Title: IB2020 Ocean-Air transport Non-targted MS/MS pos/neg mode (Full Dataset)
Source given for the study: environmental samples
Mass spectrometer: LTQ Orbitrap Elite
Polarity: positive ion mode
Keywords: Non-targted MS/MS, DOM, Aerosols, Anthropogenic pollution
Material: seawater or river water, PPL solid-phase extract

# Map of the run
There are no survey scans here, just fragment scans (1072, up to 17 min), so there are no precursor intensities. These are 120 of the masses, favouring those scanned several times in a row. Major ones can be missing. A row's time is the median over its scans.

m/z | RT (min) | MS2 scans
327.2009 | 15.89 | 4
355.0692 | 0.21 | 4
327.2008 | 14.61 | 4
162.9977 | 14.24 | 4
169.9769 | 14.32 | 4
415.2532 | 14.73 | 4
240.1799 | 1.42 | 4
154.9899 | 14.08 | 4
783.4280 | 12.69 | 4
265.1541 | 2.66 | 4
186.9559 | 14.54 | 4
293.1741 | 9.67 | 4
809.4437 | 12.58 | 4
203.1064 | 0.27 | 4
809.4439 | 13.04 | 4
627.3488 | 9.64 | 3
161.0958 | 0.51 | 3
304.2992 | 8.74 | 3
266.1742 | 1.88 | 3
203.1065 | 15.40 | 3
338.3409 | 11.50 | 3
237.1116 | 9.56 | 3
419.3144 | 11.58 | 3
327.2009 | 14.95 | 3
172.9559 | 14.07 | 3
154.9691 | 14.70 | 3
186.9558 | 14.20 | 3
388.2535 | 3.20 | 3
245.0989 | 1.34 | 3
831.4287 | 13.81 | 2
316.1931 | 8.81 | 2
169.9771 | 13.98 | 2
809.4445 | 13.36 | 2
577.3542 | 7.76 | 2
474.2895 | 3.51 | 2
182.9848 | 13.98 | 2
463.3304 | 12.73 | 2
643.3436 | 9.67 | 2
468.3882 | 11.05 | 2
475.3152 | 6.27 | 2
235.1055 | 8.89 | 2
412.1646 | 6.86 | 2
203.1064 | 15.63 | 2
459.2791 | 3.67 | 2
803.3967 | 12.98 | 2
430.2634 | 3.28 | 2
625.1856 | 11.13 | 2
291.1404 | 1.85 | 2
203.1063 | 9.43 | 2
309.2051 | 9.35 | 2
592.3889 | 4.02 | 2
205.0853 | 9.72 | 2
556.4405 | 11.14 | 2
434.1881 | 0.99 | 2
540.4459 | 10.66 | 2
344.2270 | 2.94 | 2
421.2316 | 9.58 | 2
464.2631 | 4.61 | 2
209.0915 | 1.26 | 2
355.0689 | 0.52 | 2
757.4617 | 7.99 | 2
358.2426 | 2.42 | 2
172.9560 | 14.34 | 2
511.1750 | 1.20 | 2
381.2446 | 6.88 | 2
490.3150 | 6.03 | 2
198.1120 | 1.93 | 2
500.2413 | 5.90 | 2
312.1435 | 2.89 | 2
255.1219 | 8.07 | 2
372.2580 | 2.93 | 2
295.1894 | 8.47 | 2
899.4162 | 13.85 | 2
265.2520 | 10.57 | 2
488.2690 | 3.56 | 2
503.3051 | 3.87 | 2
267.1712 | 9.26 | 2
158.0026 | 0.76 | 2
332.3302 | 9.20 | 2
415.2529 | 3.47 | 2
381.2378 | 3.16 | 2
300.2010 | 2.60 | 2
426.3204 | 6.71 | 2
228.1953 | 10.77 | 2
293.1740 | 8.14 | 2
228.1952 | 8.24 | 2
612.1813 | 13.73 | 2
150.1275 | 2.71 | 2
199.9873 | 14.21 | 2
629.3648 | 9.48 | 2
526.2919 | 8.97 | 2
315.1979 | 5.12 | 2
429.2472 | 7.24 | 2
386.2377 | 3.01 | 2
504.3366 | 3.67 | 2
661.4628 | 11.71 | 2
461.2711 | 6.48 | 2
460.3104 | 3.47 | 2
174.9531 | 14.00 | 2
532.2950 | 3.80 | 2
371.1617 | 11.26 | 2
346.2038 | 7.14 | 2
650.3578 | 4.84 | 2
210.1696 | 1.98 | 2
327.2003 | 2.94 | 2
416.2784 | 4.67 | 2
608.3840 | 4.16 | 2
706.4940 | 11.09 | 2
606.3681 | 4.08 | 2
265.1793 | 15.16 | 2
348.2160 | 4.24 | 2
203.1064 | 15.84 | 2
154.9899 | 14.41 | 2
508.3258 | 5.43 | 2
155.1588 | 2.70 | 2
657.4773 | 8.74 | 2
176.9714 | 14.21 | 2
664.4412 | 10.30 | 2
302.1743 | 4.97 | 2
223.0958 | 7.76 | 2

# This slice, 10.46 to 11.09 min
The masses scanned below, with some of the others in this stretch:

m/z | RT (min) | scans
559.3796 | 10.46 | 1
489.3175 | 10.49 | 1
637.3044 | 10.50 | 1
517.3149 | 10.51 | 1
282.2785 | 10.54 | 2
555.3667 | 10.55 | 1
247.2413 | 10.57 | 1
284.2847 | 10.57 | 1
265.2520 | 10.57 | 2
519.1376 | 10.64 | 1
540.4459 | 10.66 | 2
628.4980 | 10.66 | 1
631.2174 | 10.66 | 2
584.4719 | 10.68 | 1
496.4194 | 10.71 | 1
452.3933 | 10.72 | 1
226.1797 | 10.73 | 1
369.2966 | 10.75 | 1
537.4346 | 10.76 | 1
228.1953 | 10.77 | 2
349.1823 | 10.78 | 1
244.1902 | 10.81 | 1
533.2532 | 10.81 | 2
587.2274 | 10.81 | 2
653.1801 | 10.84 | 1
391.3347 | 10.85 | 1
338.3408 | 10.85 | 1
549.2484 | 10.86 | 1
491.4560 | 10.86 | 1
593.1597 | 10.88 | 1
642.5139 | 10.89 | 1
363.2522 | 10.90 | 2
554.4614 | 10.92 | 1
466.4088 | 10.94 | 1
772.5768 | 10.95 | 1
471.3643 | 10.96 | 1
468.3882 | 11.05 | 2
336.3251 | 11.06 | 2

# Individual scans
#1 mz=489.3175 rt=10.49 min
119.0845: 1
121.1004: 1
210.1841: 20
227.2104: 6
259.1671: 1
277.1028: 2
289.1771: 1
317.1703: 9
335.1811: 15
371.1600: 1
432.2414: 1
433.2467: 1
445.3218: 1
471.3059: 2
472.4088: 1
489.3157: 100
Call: Losses from the precursor: H2O to 471.3059. The ion is C24H50KO7+. Another ion of the same compound would help confirm this.

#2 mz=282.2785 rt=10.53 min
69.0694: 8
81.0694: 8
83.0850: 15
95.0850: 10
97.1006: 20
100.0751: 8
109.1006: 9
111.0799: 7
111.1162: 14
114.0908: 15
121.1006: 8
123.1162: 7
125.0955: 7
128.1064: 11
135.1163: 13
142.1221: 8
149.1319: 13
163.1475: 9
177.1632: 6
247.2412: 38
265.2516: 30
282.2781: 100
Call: Losses from the precursor: NH3 to 265.2516, H2O + NH3 to 247.2412. Tentatively the lipid FA 18:1 amide (C18H35NO, [M+H]+). Estimated probability 0.55.

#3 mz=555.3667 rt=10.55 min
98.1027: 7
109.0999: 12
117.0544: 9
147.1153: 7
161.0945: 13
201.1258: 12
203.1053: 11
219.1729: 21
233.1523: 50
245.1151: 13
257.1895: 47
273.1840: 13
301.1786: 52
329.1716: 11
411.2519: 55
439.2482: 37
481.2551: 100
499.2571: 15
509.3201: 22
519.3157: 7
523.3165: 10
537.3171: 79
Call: Fragments: 301.1786 C19H25O3+, 233.1523 C15H21O2+. Best ion formula, uncertain: C34H51O6+.

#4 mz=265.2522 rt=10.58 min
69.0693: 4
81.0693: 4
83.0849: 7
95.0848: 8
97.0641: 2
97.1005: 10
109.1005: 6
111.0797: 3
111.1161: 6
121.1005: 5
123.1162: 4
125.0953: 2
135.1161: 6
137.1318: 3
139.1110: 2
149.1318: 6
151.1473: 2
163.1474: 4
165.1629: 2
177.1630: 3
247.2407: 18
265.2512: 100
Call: Appears at about the same time as scan 2, and together they fit one molecule, C18H35NO, as [M+H]+ there and [M+H-NH3]+ here. That would make the ion C18H33O+.

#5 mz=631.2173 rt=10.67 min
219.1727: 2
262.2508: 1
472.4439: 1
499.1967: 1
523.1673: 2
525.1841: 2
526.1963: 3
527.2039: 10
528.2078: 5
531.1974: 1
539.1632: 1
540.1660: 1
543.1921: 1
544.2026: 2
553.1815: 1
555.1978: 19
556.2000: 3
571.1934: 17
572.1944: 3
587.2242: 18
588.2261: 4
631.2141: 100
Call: Losses from the precursor: CO2 to 587.2242, C2H4O2 to 571.1934. Assigned product ions: 587.2242 C35H31N4O5+, 571.1934 C34H27N4O5+, 555.1978 C34H27N4O4+. Ion C36H31N4O7+, likely [M+H]+ of C36H30N4O7; structure open. Estimated probability 0.80.
Chance of each structure for C36H30N4O7 [M+H]+: C=CC1=C(C(=O)OC)c2cc3[nH]c(cc4nc(c5c6[nH]c(cc1n2)c(C)c6C(=O)C5C(=O)OC)C(C=CC(=O)O)=C4C)c(C)c3C=C: 22%; none of these: 78%

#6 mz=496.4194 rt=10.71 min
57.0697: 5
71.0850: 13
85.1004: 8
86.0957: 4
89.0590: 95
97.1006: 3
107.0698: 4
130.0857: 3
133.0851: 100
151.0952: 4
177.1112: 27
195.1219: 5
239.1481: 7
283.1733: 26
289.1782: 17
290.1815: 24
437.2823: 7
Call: Assigned product ions: 283.1733 C12H27O7+, 71.0850 C5H11+. Ion C26H58NO7+, likely [M+NH4]+ of C26H54O7; structure open. Estimated probability 0.87.

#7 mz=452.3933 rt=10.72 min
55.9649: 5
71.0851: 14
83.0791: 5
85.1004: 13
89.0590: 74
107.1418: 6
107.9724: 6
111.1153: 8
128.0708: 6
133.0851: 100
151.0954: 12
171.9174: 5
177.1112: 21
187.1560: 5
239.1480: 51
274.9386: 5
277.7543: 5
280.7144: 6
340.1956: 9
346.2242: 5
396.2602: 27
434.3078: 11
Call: Fragment formulas: 239.1480 C10H23O6+, 71.0851 C5H11+. Ion C24H54NO6+, likely [M+NH4]+ of C24H50O6; structure open. Estimated probability 0.92. Likely class: Organooxygen compounds.

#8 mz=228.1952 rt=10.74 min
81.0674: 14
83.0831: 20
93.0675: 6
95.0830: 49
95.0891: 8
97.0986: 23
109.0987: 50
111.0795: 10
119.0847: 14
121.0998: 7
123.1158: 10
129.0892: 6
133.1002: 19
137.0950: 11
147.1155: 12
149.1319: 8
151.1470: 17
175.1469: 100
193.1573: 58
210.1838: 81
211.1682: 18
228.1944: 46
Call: Assigned product ions: 210.1838 C13H24NO+, 193.1573 C13H21O+, 175.1469 C13H19+. The ion is C13H26NO2+. Estimated probability 1.00. Likely class: Fatty Acyls.

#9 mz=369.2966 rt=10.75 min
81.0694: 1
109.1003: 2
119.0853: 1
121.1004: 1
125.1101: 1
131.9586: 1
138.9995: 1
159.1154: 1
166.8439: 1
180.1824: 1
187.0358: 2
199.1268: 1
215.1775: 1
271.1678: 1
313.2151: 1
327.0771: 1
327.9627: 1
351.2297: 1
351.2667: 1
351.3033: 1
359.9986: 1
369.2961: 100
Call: The ion is C20H42NaO4+. Another ion of the same compound would help confirm this.

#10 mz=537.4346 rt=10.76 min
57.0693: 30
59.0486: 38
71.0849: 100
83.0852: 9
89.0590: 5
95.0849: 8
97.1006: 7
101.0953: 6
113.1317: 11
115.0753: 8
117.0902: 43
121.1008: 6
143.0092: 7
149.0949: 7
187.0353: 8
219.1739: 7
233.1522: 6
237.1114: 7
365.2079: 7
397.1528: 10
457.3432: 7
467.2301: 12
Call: Assigned product ions: 117.0902 C6H13O2+, 113.1317 C8H17+, 83.0852 C6H11+, 71.0849 C5H11+, 59.0486 C3H7O+, 57.0693 C4H9+. Ion C29H61O8+, likely [M+H]+ of C29H60O8; structure open. Estimated probability 0.84. Likely class: Organooxygen compounds.
Chance of each structure for C29H60O8 [M+H]+: CCCCCCCCOCC(C)OCC(C)OCC(C)OCC(C)OCC(C)OCC(C)OCC(C)O (in silico): 16%; none of these: 84%

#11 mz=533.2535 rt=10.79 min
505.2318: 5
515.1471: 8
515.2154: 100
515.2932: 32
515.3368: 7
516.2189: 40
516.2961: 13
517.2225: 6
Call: Best ion formula, uncertain: C33H33N4O3+. A better scan would help confirm this.

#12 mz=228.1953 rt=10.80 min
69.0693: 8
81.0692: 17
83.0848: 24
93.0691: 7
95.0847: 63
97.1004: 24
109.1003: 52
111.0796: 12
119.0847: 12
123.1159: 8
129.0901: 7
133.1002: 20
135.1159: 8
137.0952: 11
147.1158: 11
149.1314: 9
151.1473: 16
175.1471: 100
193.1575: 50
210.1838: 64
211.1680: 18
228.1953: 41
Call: Fragments: 210.1838 C13H24NO+, 175.1471 C13H19+, 95.0847 C7H11+. The ion is C13H26NO2+. Estimated probability 1.00. Likely class: Fatty Acyls.

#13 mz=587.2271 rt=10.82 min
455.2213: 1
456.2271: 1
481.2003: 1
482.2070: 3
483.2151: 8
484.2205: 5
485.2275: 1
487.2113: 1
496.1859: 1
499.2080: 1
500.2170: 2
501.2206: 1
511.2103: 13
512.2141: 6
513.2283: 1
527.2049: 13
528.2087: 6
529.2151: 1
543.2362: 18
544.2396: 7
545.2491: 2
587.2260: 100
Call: Losses from the precursor: CO2 to 543.2362, C2H4O2 to 527.2049. Best ion formula, uncertain: C35H31N4O5+. A better scan would help confirm this. Estimated probability 0.73.
Chance of each structure for C35H30N4O5 [M+H]+: C=CC1=C(C)c2cc3[nH]c(c(C=CC(=O)O)c3C)c3c4nc(cc5[nH]c(cc1n2)c(C)c5C=C)C(C)=C4C(=O)C3C(=O)OC: 27%; none of these: 73%

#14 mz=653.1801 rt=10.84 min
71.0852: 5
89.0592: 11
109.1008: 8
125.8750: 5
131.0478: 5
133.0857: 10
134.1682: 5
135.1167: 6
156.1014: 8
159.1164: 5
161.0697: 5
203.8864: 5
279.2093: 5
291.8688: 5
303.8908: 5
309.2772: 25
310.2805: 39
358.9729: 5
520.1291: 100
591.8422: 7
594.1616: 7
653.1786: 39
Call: Small ions: 131.0478 C9H7O+, 109.1008 C8H13+, 89.0592 C4H9O2+, 71.0852 C5H11+.

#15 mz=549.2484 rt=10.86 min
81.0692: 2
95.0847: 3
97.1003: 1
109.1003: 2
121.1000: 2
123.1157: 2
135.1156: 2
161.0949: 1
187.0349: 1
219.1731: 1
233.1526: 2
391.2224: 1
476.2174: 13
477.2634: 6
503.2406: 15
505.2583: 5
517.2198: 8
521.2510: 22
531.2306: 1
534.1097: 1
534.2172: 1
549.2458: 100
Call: Losses from the precursor: CO to 521.2510, CH4O to 517.2198, CH2O2 to 503.2406. Ranked ion formulas (unconfirmed): C20H41N2O15+ 0.89. If right, neutral C20H40N2O15, [M+H]+. If C20H41N2O15+: peaks explained: 521.2510 C19H41N2O14+, 503.2406 C19H39N2O13+.

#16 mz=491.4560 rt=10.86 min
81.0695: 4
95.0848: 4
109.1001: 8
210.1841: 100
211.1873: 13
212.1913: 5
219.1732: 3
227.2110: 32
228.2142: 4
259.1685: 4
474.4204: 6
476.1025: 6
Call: Fragments: 227.2110 C13H27N2O+, 210.1841 C13H24NO+, 109.1001 C8H13+, 95.0848 C7H11+. Ion C31H59N2O2+, likely [M+H]+ of C31H58N2O2; structure open. Estimated probability 0.73.

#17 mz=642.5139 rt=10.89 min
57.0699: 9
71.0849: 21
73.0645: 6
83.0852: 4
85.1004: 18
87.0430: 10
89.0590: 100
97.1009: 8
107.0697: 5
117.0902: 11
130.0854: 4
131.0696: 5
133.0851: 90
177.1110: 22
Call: Assigned product ions: 177.1110 C8H17O4+, 133.0851 C6H13O3+, 117.0902 C6H13O2+, 89.0590 C4H9O2+, 85.1004 C6H13+, 71.0849 C5H11+. Tentatively CCCCCCCCCCCCCCCOCCOCCOCCOCCOCCOCCOCCOCCOCCO or a related isomer (C33H68O10, [M+NH4]+). Estimated probability 0.57. Likely class: Organooxygen compounds.

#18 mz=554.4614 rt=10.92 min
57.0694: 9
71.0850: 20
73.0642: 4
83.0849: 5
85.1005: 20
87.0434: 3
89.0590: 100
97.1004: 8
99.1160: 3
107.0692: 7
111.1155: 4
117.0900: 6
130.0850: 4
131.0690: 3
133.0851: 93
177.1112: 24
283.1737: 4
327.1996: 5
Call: Assigned product ions: 85.1005 C6H13+, 71.0850 C5H11+, 57.0694 C4H9+. Tentatively CCCCCCCCCCCCCCCOCCOCCOCCOCCOCCOCCOCCO or a related isomer (C29H60O8, [M+NH4]+). Estimated probability 0.63. Likely class: Organooxygen compounds.

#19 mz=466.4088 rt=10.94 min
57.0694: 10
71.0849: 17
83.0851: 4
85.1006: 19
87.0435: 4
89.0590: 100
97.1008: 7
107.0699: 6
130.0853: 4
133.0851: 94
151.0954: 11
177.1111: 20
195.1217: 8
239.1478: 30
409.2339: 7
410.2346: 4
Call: Assigned product ions: 239.1478 C10H23O6+, 195.1217 C8H19O5+, 151.0954 C6H15O4+, 85.1006 C6H13+, 71.0849 C5H11+, 57.0694 C4H9+. Tentatively CCCCCCCCCCCCCCCOCCOCCOCCOCCOCCO or a related isomer (C25H52O6, [M+NH4]+). Estimated probability 0.51. Likely class: Organooxygen compounds.

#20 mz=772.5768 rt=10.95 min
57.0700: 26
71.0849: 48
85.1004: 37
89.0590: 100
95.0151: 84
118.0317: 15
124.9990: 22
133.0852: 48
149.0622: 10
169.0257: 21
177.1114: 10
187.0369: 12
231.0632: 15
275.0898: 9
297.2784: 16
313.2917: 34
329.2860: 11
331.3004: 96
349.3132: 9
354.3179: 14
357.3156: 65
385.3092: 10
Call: Small ions: 133.0852 C6H13O3+, 89.0590 C4H9O2+, 85.1004 C6H13+, 71.0849 C5H11+, 57.0700 C4H9+. Possible markers: 133.0852 (polyethylene glycol unit), 89.0590 (polyethylene glycol unit).

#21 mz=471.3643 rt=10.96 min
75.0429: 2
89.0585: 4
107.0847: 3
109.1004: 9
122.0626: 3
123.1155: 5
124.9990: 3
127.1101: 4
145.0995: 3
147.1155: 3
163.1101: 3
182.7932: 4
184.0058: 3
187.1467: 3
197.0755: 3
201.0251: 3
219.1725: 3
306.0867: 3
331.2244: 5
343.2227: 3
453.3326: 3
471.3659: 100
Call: Comes out with scan 19, and the two masses fit one molecule, C25H52O6, as [M+NH4]+ there and [M+Na]+ here. From this scan alone: Small ions: 147.1155 C11H15+, 109.1004 C8H13+, 107.0847 C8H11+.

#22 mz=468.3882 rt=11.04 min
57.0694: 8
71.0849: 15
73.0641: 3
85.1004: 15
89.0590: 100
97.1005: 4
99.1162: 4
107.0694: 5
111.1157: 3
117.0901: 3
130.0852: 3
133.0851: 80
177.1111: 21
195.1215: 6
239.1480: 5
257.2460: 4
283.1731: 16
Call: Fragments: 283.1731 C12H27O7+, 71.0849 C5H11+. Ion C24H54NO7+, likely [M+NH4]+ of C24H50O7; structure open. Estimated probability 0.82. Likely class: Organooxygen compounds.
Chance of each structure for C24H50O7 [M+NH4]+: Hexaethylene glycol monododecyl ether, CCCCCCCCCCCCOCCOCCOCCOCCOCCOCCO: 38%; CCCCCCCCCCC(C)OCCOCCOCCOCCOCCOCCO (in silico): 5%; none of these: 57%

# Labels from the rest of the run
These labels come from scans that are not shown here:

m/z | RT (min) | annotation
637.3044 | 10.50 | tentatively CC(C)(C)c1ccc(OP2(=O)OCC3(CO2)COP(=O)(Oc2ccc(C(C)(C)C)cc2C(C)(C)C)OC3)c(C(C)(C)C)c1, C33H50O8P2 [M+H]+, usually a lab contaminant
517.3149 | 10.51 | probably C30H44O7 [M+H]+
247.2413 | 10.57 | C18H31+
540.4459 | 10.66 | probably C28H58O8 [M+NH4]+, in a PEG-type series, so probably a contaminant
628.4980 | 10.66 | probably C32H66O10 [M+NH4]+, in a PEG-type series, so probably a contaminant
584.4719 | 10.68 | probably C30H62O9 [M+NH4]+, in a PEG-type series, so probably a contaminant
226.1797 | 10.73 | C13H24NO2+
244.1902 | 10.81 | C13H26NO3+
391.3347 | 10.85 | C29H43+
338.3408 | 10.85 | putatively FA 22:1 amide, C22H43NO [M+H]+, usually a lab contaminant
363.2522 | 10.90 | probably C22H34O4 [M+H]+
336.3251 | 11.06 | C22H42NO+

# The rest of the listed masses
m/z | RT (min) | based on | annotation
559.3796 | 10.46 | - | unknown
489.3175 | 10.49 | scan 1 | probably C24H50KO7+
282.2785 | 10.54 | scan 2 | tentatively FA 18:1 amide, C18H35NO [M+H]+, usually a lab contaminant
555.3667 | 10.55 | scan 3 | tentatively C34H51O6+
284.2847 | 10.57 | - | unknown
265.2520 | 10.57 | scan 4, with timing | probably [M+H-NH3]+ of the molecule that gives 282.2785 (tentatively FA 18:1 amide), usually a lab contaminant
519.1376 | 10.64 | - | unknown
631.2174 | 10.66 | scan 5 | probably C36H30N4O7 [M+H]+
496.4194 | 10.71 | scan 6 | probably C26H54O7 [M+NH4]+, in a PEG-type series, so probably a contaminant
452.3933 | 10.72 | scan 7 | probably C24H50O6 [M+NH4]+, in a PEG-type series, so probably a contaminant
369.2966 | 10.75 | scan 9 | probably C20H42NaO4+
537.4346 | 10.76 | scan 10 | probably C29H60O8 [M+H]+
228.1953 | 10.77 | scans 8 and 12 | C13H26NO2+
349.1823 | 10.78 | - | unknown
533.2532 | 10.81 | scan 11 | tentatively C33H33N4O3+
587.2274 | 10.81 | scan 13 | tentatively C35H31N4O5+
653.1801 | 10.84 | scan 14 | unknown
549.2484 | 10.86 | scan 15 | unknown
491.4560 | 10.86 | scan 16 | probably C31H58N2O2 [M+H]+
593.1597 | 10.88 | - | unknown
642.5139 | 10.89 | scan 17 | tentatively CCCCCCCCCCCCCCCOCCOCCOCCOCCOCCOCCOCCOCCOCCO or an isomer, C33H68O10 [M+NH4]+, usually a lab contaminant
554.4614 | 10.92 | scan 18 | tentatively CCCCCCCCCCCCCCCOCCOCCOCCOCCOCCOCCOCCO or an isomer, C29H60O8 [M+NH4]+, usually a lab contaminant
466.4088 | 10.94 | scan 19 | tentatively CCCCCCCCCCCCCCCOCCOCCOCCOCCOCCO or an isomer, C25H52O6 [M+NH4]+, usually a lab contaminant
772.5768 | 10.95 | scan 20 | unknown
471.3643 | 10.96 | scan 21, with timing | probably [M+Na]+ of the molecule that gives 466.4088 (tentatively CCCCCCCCCCCCCCCOCCOCCOCCOCCOCCO or an isomer), usually a lab contaminant
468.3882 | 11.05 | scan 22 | probably C24H50O7 [M+NH4]+, in a PEG-type series, so probably a contaminant

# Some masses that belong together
- At 10.54 min, 2 masses probably come from one molecule, tentatively FA 18:1 amide (C18H35NO), usually a lab contaminant: 282.2785 [M+H]+ and 265.2520 [M+H-NH3]+.
- At 10.94 min, 2 masses probably come from one molecule, tentatively CCCCCCCCCCCCCCCOCCOCCOCCOCCOCCO or an isomer (C25H52O6), usually a lab contaminant: 466.4088 [M+NH4]+ and 471.3643 [M+Na]+.